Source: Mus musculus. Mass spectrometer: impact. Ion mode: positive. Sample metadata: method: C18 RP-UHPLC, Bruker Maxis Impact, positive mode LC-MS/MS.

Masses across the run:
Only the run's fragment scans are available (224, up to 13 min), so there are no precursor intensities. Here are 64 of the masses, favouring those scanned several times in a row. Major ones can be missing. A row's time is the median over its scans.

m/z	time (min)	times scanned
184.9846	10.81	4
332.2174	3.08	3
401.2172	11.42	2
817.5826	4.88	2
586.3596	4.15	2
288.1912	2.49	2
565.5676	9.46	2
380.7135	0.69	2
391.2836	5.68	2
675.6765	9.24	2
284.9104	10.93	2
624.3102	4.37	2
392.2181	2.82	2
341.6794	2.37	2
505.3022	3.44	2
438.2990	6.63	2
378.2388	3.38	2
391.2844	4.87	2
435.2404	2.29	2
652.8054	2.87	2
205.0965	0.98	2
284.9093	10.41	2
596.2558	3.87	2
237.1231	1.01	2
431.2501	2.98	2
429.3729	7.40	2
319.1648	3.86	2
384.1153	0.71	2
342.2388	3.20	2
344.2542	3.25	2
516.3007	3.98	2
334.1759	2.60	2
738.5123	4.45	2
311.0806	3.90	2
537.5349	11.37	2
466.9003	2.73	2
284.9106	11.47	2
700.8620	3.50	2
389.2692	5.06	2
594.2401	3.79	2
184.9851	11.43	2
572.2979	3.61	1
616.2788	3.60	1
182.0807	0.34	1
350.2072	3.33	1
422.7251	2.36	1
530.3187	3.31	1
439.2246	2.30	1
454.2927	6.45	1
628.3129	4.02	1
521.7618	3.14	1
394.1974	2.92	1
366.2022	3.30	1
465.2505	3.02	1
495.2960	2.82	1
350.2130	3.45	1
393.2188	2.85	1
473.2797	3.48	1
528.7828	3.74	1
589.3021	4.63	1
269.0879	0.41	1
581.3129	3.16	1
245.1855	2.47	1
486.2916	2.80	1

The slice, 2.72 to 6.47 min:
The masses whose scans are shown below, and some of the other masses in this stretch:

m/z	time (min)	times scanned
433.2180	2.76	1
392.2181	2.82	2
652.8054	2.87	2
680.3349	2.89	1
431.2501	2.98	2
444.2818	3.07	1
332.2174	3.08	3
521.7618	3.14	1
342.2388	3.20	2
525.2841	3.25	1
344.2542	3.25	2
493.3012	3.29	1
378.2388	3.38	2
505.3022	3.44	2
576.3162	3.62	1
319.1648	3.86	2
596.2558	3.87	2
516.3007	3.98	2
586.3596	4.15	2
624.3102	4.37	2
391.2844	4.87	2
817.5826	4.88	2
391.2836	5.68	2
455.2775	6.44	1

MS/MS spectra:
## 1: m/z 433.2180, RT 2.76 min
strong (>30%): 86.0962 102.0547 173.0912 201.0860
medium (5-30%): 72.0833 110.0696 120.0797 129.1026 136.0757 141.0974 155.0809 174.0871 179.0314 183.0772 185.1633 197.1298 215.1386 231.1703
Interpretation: By mass alone: 136.0757 C8H10NO+, 129.1026 C6H13N2O+, 102.0547 C4H8NO2+, 86.0962 C5H12N+. Formula: undetermined. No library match.

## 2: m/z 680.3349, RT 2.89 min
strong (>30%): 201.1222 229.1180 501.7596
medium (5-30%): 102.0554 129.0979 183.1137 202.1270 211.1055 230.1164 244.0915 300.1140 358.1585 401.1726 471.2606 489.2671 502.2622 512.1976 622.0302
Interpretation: By mass alone: 102.0554 C4H8NO2+. Formula: undetermined. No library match.

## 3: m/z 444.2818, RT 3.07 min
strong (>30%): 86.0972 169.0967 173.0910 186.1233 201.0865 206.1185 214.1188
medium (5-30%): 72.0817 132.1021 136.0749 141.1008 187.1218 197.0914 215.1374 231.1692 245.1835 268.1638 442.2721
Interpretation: C20H38N5O6+; most likely C20H37N5O6 as [M+H]+. No structure assigned. Confidence 0.88.
Peak assignments:
268.1638 = C13H22N3O3+
231.1692 = C11H23N2O3+
215.1374 = C10H19N2O3+
214.1188 = C9H16N3O3+
201.0865 = C8H13N2O4+
197.0914 = C9H13N2O3+
187.1218 = C12H15N2+
186.1233 = C8H16N3O2+
173.0910 = C7H13N2O3+
169.0967 = C8H13N2O2+
141.1008 = C7H13N2O+
136.0749 = C8H10NO+
132.1021 = C6H14NO2+
86.0972 = C5H12N+
72.0817 = C4H10N+

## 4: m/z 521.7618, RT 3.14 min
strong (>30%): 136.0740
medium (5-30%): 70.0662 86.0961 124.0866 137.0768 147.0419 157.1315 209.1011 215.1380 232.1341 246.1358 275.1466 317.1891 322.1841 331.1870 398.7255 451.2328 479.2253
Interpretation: By mass alone: 86.0961 C5H12N+. Formula: undetermined. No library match.

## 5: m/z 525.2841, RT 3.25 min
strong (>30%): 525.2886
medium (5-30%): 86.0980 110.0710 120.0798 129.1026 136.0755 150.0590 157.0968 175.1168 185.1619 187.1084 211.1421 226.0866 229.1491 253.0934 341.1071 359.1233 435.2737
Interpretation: By mass alone: 129.1026 C6H13N2O+, 120.0798 C8H10N+. Formula: undetermined. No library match.

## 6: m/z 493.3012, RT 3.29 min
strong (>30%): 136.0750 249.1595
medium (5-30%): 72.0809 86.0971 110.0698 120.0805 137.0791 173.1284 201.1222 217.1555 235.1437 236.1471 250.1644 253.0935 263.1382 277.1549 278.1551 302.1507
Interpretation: Ion formula probably C25H41N4O6+. Another ion of the same compound would help confirm this. Confidence 0.77.
Peak assignments:
277.1549 = C15H21N2O3+
263.1382 = C14H19N2O3+
249.1595 = C14H21N2O2+
235.1437 = C13H19N2O2+
217.1555 = C13H19N3+•
201.1222 = C9H17N2O3+
173.1284 = C8H17N2O2+
136.0750 = C8H10NO+
120.0805 = C8H10N+
110.0698 = C5H8N3+
86.0971 = C5H12N+
72.0809 = C4H10N+

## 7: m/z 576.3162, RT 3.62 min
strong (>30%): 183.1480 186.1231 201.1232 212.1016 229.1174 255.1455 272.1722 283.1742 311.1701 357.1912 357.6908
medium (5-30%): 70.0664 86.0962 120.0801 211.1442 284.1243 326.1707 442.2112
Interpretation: By mass alone: 120.0801 C8H10N+, 86.0962 C5H12N+. Formula: undetermined. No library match.

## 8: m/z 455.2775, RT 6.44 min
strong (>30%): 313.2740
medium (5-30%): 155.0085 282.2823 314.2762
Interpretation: Ion formula probably C21H44O8P+. Confidence 0.62. Likely class: Glycerophospholipids.
Peak assignments:
313.2740 = C19H37O3+
Chance of each structure for C21H43O8P [M+H]+:
CCCCCCCCCCCCCC(=O)OCC(O)COP(=O)(O)OCC(O)CC: 0.08
CCCCCCCCCCCCCCCC(=O)OC(COCCO)COP(=O)(O)O: 0.06
CCCCCCCCCCCCCCCC(=O)OCC(COP(=O)(O)O)OCCO: 0.04
something else: 0.82

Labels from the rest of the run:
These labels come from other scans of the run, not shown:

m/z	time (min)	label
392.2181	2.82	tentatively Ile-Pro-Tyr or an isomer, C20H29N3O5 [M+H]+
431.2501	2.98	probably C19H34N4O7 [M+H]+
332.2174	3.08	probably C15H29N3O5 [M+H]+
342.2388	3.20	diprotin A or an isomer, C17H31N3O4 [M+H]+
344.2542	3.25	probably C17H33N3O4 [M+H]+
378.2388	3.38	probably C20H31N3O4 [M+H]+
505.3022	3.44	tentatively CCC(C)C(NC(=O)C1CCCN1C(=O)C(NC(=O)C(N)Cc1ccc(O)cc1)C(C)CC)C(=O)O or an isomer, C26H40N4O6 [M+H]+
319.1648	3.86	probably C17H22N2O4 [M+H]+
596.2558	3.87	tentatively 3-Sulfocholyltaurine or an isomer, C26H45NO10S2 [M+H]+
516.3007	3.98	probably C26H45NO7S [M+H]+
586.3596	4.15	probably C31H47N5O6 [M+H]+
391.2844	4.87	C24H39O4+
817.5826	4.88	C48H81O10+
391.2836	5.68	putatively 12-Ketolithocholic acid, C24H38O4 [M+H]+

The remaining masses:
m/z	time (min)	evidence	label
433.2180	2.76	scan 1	unlabelled
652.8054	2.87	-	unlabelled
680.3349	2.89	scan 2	unlabelled
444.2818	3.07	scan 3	probably C20H37N5O6 [M+H]+
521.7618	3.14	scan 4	unlabelled
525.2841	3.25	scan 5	unlabelled
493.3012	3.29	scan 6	tentatively C25H41N4O6+
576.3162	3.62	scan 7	unlabelled
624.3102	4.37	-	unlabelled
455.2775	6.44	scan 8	tentatively C21H44O8P+